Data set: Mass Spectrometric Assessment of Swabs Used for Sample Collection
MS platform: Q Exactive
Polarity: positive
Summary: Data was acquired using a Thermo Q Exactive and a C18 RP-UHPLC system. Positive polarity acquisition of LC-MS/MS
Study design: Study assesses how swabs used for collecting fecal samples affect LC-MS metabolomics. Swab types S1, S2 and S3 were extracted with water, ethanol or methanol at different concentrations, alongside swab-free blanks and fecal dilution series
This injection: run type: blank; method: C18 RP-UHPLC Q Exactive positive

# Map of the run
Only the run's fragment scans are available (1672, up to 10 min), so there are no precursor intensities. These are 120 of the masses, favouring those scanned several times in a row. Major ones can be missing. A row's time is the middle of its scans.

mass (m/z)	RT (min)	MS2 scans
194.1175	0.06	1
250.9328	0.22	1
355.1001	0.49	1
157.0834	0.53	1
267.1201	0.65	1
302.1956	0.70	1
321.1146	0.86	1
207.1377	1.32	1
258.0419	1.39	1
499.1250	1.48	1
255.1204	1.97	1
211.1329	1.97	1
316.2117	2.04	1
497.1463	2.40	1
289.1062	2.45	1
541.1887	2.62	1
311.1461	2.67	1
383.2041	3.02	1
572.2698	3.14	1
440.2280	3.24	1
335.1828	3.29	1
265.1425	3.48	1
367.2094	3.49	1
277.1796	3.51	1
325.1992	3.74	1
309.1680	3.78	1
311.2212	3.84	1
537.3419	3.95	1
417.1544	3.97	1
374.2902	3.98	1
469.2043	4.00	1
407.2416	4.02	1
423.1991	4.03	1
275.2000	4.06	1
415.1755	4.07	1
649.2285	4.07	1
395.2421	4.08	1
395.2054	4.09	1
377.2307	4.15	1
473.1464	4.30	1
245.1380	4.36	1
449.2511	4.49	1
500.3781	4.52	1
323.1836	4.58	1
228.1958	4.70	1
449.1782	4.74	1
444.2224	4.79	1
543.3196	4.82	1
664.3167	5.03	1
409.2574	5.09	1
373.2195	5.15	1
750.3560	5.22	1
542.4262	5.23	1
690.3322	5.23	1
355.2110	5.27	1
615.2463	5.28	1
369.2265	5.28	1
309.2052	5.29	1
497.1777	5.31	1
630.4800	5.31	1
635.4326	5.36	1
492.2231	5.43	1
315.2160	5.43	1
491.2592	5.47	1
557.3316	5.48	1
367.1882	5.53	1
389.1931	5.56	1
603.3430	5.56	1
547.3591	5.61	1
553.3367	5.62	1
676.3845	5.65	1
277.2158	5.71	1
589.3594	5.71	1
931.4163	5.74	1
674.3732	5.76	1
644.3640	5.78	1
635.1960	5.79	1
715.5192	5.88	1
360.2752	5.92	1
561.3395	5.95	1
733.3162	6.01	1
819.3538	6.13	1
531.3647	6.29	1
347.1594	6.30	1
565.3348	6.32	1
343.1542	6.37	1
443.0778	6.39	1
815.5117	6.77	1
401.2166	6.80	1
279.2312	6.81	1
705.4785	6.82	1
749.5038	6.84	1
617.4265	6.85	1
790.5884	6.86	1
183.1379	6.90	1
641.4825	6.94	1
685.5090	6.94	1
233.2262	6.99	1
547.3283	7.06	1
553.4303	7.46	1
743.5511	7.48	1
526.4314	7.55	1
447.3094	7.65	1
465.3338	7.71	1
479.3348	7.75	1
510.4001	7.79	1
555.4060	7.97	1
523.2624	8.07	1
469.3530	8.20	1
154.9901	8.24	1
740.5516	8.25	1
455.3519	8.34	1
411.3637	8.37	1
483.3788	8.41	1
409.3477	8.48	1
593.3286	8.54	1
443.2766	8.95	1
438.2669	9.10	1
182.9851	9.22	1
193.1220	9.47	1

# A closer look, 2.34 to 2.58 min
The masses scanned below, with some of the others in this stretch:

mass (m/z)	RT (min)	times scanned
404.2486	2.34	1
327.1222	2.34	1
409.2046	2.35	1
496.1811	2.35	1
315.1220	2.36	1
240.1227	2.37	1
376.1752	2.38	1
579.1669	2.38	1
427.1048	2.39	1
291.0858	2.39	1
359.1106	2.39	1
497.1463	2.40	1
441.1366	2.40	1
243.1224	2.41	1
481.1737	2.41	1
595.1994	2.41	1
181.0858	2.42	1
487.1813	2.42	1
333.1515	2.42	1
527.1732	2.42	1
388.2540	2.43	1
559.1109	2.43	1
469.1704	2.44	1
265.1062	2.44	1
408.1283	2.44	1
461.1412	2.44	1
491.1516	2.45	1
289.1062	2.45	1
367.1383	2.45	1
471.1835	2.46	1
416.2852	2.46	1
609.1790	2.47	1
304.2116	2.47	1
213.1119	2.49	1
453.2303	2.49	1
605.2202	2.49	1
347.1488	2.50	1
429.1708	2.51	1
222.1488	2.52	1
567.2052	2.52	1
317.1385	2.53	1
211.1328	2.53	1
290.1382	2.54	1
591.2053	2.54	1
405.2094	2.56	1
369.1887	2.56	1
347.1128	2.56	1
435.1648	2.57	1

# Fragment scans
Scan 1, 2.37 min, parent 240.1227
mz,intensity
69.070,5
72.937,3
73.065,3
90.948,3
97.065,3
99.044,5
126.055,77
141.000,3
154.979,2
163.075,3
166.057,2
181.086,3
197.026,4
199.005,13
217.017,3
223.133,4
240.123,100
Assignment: C12H18NO4+; most likely C12H17NO4 as [M+H]+. No structure assigned. A better scan would help confirm this.
Assigned peaks:
  69.070 = C5H9+
  73.065 = C4H9O+
  99.044 = C5H7O2+
  126.055 = C6H8NO2+
  163.075 = C10H11O2+
  240.123 = C12H18NO4+ (precursor)

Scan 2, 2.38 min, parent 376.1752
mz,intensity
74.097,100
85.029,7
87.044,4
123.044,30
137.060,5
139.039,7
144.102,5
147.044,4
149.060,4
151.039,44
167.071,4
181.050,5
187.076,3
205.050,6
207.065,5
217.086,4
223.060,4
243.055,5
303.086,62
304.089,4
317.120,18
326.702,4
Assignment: C20H26NO6+; most likely C20H25NO6 as [M+H]+. No structure assigned. Likely class: Flavonoids.
Possible structures for C20H25NO6 [M+H]+ (probability):
  0.10 CCN(CC)Cc1c(O)cc(O)c2c1OC(c1ccc(O)c(O)c1)C(O)C2 (in silico)
  0.90 other
Assigned peaks:
  74.097 = C4H12N+
  85.029 = C4H5O2+
  87.044 = C4H7O2+
  123.044 = C7H7O2+
  137.060 = C8H9O2+
  139.039 = C7H7O3+
  144.102 = C7H14NO2+
  147.044 = C9H7O2+
  151.039 = C8H7O3+
  167.071 = C9H11O3+
  181.050 = C9H9O4+
  205.050 = C11H9O4+
  207.065 = C11H11O4+
  217.086 = C13H13O3+
  223.060 = C11H11O5+
  303.086 = C16H15O6+

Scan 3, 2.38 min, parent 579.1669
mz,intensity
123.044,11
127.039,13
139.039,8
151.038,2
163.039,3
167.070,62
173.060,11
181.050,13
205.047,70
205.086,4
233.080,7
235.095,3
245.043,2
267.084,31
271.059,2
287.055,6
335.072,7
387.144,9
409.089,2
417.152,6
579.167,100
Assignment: C25H32NaO14+; most likely C25H32O14 as [M+Na]+. No structure assigned.
Possible structures for C25H32O14 [M+Na]+ (probability):
  0.13 COc1cc(C(=O)OCC2OC(Oc3c(OC)cc(C(O)C(O)CO)cc3OC)C(O)C(O)C2O)ccc1O (in silico)
  0.87 other
Assigned peaks:
  123.044 = C7H7O2+
  127.039 = C6H7O3+
  139.039 = C7H7O3+
  163.039 = C9H7O3+
  167.070 = C9H11O3+
  173.060 = C11H9O2+
  181.050 = C9H9O4+
  205.047 = C9H10NaO4+
  205.086 = C12H13O3+
  233.080 = C13H13O4+
  235.095 = C11H16NaO4+
  267.084 = C11H16NaO6+
  287.055 = C15H11O6+
  387.144 = C21H23O7+
  417.152 = C20H26NaO8+
  579.167 = C25H32NaO14+ (precursor)

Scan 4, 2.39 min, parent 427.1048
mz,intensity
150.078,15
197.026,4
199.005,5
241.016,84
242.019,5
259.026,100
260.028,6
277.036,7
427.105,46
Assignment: Best formula C15H16ClFN8O4 as [M+H]+; not identified further.
Assigned peaks:
  150.078 = C6H8N5+
  427.105 = C15H17ClFN8O4+ (precursor)

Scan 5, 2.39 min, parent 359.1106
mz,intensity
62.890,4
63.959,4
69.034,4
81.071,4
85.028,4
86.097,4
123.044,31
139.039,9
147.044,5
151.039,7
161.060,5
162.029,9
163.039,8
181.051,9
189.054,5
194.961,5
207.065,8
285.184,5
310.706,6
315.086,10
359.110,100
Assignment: Low-mass fragments fit 139.039 C7H7O3+, 123.044 C7H7O2+, 86.097 C5H12N+, 85.028 C4H5O2+, 81.071 C6H9+, 69.034 C4H5O+. Formula: undetermined. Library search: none.

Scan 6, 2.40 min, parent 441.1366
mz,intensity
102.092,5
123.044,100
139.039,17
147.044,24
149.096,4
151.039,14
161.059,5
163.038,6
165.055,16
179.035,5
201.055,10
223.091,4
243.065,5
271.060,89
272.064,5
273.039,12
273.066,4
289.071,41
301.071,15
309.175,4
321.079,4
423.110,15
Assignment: Low-mass fragments fit 139.039 C7H7O3+, 123.044 C7H7O2+, 102.092 C5H12NO+. Formula: undetermined. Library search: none.

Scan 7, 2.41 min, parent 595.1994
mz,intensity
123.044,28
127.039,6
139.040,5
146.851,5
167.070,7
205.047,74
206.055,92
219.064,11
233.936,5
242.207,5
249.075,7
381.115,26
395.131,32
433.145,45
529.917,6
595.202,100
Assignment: C26H36NaO14+; most likely C26H36O14 as [M+Na]+. No structure assigned. Likely class: Lignan glycosides.
Possible structures for C26H36O14 [M+Na]+ (probability):
  0.20 COc1cc(CO)cc(OC)c1OC(CO)C(O)c1cc(OC)c(OC2OC(CO)C(O)C(O)C2O)c(OC)c1 (in silico)
  0.80 other
Assigned peaks:
  123.044 = C7H7O2+
  127.039 = C6H7O3+
  139.040 = C7H7O3+
  167.070 = C9H11O3+
  205.047 = C9H10NaO4+
  206.055 = C9H11NaO4+•
  219.064 = C10H12NaO4+
  249.075 = C13H13O5+
  381.115 = C16H22NaO9+
  395.131 = C17H24NaO9+
  433.145 = C20H26NaO9+
  595.202 = C26H36NaO14+ (precursor)

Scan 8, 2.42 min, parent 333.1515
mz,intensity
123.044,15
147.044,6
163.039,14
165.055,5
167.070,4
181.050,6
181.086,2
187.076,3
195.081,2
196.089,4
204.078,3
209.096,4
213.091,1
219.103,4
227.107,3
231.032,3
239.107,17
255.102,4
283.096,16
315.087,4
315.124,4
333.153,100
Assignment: Reads as calcium adduct ion (CaC13H29N2O3S+).

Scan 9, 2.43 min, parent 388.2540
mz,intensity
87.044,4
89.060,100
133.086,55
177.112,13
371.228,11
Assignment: [M+NH4]+ of C16H34O9, probably Octaethylene glycol, OCCOCCOCCOCCOCCOCCOCCOCCO. Likely class: Organooxygen compounds.
Possible structures for C16H34O9 [M+NH4]+ (probability):
  0.80 Octaethylene glycol, OCCOCCOCCOCCOCCOCCOCCOCCO
  0.20 other
Assigned peaks:
  89.060 = C4H9O2+ (piece *CCOCCO)
  133.086 = C6H13O3+ (piece *CCOCCOCCO)
  177.112 = C8H17O4+ (piece *CCOCCOCCOCCO)
  371.228 = C16H35O9+

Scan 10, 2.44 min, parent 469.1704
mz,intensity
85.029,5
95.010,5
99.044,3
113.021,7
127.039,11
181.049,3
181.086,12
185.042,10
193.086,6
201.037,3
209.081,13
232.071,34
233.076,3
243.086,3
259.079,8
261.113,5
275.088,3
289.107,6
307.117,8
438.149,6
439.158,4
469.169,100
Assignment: Tentatively COc1cc(C=CCO)cc(OC)c1OC(CO)COC1OC(CO)C(O)C(O)C1O or a related isomer (C20H30O11, [M+Na]+).
Assigned peaks:
  85.029 = C4H5O2+
  95.010 = C3H4NaO2+
  99.044 = C5H7O2+
  113.021 = C3H6NaO3+
  127.039 = C6H7O3+
  181.049 = C9H9O4+
  181.086 = C10H13O3+
  185.042 = C6H10NaO5+
  193.086 = C11H13O3+
  201.037 = C6H10NaO6+
  209.081 = C11H13O4+
  232.071 = C11H13NaO4+•
  243.086 = C11H15O6+
  259.079 = C9H16NaO7+
  261.113 = C15H17O4+
  275.088 = C13H16NaO5+
  307.117 = C16H19O6+
  438.149 = C19H27NaO10+•
  439.158 = C19H28NaO10+
  469.169 = C20H30NaO11+ (precursor)

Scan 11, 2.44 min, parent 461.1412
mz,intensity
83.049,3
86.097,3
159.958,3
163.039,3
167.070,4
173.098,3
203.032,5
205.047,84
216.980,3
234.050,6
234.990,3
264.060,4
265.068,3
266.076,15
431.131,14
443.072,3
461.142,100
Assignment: C21H26NaO10+; most likely C21H26O10 as [M+Na]+. No structure assigned.
Possible structures for C21H26O10 [M+Na]+ (probability):
  0.16 COc1cc(C(O)C(CO)Oc2c(OC)cc(C(=O)C(O)CO)cc2OC)ccc1O (in silico)
  0.84 other
Assigned peaks:
  167.070 = C9H11O3+
  203.032 = C9H8NaO4+
  205.047 = C9H10NaO4+
  266.076 = C11H15NaO6+•
  431.131 = C20H24NaO9+
  461.142 = C21H26NaO10+ (precursor)

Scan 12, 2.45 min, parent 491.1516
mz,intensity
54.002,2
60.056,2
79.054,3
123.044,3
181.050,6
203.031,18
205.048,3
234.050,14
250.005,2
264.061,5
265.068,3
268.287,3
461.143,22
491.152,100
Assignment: Comes out with scan 10, and the two masses fit one molecule, C20H30O11, as [M+Na]+ there and [M+2Na-H]+ here. From this scan alone: C22H28NaO11+; most likely C22H28O11 as [M+Na]+. No structure assigned.
Possible structures for C22H28O11 [M+Na]+ (probability):
  0.20 COc1cc(C(O)C(CO)Oc2c(OC)cc(C(=O)C(O)CO)cc2OC)cc(OC)c1O (in silico)
  0.80 other
Assigned peaks:
  79.054 = C6H7+
  123.044 = C7H7O2+
  181.050 = C9H9O4+
  203.031 = C9H8NaO4+
  205.048 = C9H10NaO4+
  234.050 = C10H11NaO5+•
  264.061 = C11H13NaO6+•
  265.068 = C11H14NaO6+
  461.143 = C21H26NaO10+
  491.152 = C22H28NaO11+ (precursor)

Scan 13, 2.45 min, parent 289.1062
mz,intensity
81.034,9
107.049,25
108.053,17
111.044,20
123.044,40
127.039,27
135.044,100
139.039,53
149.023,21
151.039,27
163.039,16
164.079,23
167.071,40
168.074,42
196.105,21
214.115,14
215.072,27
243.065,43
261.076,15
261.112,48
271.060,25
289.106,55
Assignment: Ion formula probably C16H17O5+. A better scan would help confirm this.
Assigned peaks:
  81.034 = C5H5O+
  107.049 = C7H7O+
  111.044 = C6H7O2+
  123.044 = C7H7O2+
  127.039 = C6H7O3+
  135.044 = C8H7O2+
  139.039 = C7H7O3+
  149.023 = C8H5O3+
  151.039 = C8H7O3+
  163.039 = C9H7O3+
  167.071 = C9H11O3+
  243.065 = C14H11O4+
  261.076 = C14H13O5+
  261.112 = C15H17O4+
  289.106 = C16H17O5+ (precursor)

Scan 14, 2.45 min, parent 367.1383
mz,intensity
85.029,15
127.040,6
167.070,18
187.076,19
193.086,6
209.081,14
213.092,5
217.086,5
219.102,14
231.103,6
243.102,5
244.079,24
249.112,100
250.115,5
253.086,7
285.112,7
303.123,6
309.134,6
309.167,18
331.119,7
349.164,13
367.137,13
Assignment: C18H23O8+; most likely C18H22O8 as [M+H]+. No structure assigned.
Assigned peaks:
  85.029 = C4H5O2+
  127.040 = C6H7O3+
  167.070 = C9H11O3+
  187.076 = C12H11O2+
  193.086 = C11H13O3+
  209.081 = C11H13O4+
  213.092 = C14H13O2+
  217.086 = C13H13O3+
  219.102 = C13H15O3+
  231.103 = C14H15O3+
  243.102 = C15H15O3+
  249.112 = C14H17O4+
  253.086 = C16H13O3+
  285.112 = C17H17O4+
  303.123 = C17H19O5+
  309.134 = C16H21O6+
  331.119 = C18H19O6+
  367.137 = C18H23O8+ (precursor)

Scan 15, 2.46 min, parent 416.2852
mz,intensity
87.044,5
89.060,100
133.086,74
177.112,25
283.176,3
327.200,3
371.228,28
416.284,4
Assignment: C18H42NO9+; most likely C18H38O9 as [M+NH4]+. No structure assigned. Likely class: Organooxygen compounds.
Possible structures for C18H38O9 [M+NH4]+ (probability):
  0.41 3,6,9,12,15,18,21,24-octaoxahexacosan-1-ol, CCOCCOCCOCCOCCOCCOCCOCCOCCO
  0.59 other
Assigned peaks:
  87.044 = C4H7O2+
  89.060 = C4H9O2+
  133.086 = C6H13O3+
  177.112 = C8H17O4+
  371.228 = C16H35O9+
  416.284 = C18H42NO9+ (precursor)

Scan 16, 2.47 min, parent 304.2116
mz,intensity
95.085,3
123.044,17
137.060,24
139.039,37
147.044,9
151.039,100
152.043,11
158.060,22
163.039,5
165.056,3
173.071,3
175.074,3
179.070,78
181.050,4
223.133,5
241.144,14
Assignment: Formula: undetermined. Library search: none.

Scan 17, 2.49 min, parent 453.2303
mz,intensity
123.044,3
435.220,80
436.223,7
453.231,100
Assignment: C19H34N4NaO7+; most likely C19H34N4O7 as [M+Na]+. No structure assigned. Another ion of the same compound would help confirm this.
Assigned peaks:
  435.220 = C19H32N4NaO6+
  453.231 = C19H34N4NaO7+ (precursor)

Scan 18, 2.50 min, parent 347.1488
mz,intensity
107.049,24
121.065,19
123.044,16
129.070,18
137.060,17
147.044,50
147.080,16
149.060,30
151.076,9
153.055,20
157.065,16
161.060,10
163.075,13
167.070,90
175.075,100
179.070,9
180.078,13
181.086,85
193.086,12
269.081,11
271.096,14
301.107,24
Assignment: Ion formula C19H23O6+; adduct and structure open.
Assigned peaks:
  107.049 = C7H7O+
  121.065 = C8H9O+
  123.044 = C7H7O2+
  129.070 = C10H9+
  137.060 = C8H9O2+
  147.044 = C9H7O2+
  147.080 = C10H11O+
  149.060 = C9H9O2+
  151.076 = C9H11O2+
  153.055 = C8H9O3+
  157.065 = C11H9O+
  161.060 = C10H9O2+
  163.075 = C10H11O2+
  167.070 = C9H11O3+
  175.075 = C11H11O2+
  179.070 = C10H11O3+
  180.078 = C10H12O3+•
  181.086 = C10H13O3+
  193.086 = C11H13O3+
  269.081 = C16H13O4+
  271.096 = C16H15O4+
  301.107 = C17H17O5+

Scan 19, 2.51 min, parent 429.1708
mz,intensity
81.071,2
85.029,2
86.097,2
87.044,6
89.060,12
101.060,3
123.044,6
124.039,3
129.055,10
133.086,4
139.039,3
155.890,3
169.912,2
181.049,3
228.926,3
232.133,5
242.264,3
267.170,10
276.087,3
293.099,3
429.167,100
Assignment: Low-mass fragments fit 133.086 C6H13O3+, 129.055 C6H9O3+, 123.044 C7H7O2+, 101.060 C5H9O2+, 89.060 C4H9O2+, 87.044 C4H7O2+, 86.097 C5H12N+, 85.029 C4H5O2+. Tentative formulas, best first: C15H29N2O12+ 0.48. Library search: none.

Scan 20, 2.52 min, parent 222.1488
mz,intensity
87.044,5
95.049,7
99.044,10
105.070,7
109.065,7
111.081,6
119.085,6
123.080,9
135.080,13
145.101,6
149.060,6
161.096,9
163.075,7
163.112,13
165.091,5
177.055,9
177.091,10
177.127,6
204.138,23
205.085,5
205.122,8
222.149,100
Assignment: Ion formula C13H20NO2+; adduct and structure open.
Assigned peaks:
  87.044 = C4H7O2+
  95.049 = C6H7O+
  99.044 = C5H7O2+
  105.070 = C8H9+
  109.065 = C7H9O+
  111.081 = C7H11O+
  119.085 = C9H11+
  123.080 = C8H11O+
  135.080 = C9H11O+
  145.101 = C11H13+
  149.060 = C9H9O2+
  161.096 = C11H13O+
  163.075 = C10H11O2+
  163.112 = C11H15O+
  165.091 = C10H13O2+
  177.091 = C11H13O2+
  177.127 = C12H17O+
  204.138 = C13H18NO+
  205.122 = C13H17O2+
  222.149 = C13H20NO2+ (precursor)

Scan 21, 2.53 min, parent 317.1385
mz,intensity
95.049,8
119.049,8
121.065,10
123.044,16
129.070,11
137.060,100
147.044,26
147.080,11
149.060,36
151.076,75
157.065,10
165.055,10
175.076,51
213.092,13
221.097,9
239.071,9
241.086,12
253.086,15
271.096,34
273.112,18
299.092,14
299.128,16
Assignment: Ion formula C18H21O5+; adduct and structure open.
Assigned peaks:
  95.049 = C6H7O+
  119.049 = C8H7O+
  121.065 = C8H9O+
  123.044 = C7H7O2+
  129.070 = C10H9+
  137.060 = C8H9O2+
  147.044 = C9H7O2+
  147.080 = C10H11O+
  149.060 = C9H9O2+
  151.076 = C9H11O2+
  157.065 = C11H9O+
  165.055 = C9H9O3+
  175.076 = C11H11O2+
  213.092 = C14H13O2+
  221.097 = C16H13O+
  239.071 = C15H11O3+
  241.086 = C15H13O3+
  253.086 = C16H13O3+
  271.096 = C16H15O4+
  273.112 = C16H17O4+
  299.128 = C18H19O4+

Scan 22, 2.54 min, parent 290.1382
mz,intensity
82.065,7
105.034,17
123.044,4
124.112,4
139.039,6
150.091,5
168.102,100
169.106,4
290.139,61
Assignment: Putatively Benzoylecgonine (C16H19NO4, [M+H]+): CN1C2CCC1C(C(=O)O)C(OC(=O)c1ccccc1)C2. Belongs to Benzenoids / Benzene and substituted derivatives.
Assigned peaks:
  82.065 = C5H8N+
  105.034 = C7H5O+ benzoyl
  124.112 = C8H14N+
  150.091 = C9H12NO+
  168.102 = C9H14NO2+ (piece *C1CC2CCC(C1C(=O)O)N2C)
  290.139 = C16H20NO4+ (precursor)

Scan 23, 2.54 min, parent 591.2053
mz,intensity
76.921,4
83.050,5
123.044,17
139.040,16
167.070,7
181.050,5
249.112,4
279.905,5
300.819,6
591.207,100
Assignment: Tentative formulas, best first: C29H35O13+ 0.54. If C29H35O13+: assigned ions: 249.112 C14H17O4+, 181.050 C9H9O4+, 167.070 C9H11O3+, 139.040 C7H7O3+, 123.044 C7H7O2+, 83.050 C5H7O+. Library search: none.

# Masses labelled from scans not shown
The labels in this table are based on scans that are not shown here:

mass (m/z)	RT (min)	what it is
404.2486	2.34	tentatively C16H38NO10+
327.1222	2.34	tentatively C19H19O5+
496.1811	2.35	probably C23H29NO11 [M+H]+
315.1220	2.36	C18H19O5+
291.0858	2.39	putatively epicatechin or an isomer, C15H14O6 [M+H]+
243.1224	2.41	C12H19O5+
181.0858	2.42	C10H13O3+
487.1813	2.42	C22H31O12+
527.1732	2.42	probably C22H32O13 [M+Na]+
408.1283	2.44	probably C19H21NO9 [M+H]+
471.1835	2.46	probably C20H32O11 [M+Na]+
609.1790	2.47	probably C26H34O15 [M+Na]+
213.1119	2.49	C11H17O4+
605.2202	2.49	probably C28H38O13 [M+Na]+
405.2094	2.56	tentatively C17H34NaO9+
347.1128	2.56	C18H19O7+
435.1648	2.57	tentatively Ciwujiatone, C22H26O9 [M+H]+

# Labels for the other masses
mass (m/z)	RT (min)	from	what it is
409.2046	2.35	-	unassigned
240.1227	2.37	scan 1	probably C12H17NO4 [M+H]+
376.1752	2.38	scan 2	probably C20H25NO6 [M+H]+
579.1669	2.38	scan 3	probably C25H32O14 [M+Na]+
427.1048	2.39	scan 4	probably C15H16ClFN8O4 [M+H]+
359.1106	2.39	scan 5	unassigned
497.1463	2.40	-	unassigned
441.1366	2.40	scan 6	unassigned
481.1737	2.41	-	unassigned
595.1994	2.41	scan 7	probably C26H36O14 [M+Na]+
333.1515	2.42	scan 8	probably a calcium adduct ion
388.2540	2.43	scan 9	likely Octaethylene glycol, C16H34O9 [M+NH4]+, usually a lab contaminant
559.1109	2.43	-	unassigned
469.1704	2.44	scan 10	tentatively COc1cc(C=CCO)cc(OC)c1OC(CO)COC1OC(CO)C(O)C(O)C1O or an isomer, C20H30O11 [M+Na]+
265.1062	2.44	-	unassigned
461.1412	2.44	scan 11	probably C21H26O10 [M+Na]+
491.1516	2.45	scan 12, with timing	probably C22H28O11 [M+Na]+, though it may just be [M+2Na-H]+ of the molecule that gives 469.1704 (C20H30O11)
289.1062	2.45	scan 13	tentatively C16H17O5+
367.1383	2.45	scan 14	probably C18H22O8 [M+H]+
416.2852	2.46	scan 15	probably C18H38O9 [M+NH4]+, in a PEG-type series, so probably a contaminant
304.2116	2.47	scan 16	unassigned
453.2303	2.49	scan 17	probably C19H34N4O7 [M+Na]+
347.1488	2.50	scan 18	C19H23O6+
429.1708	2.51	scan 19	unassigned
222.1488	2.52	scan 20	C13H20NO2+
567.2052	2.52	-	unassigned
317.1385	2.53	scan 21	C18H21O5+
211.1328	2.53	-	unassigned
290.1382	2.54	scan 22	putatively Benzoylecgonine, C16H19NO4 [M+H]+
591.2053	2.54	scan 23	unassigned
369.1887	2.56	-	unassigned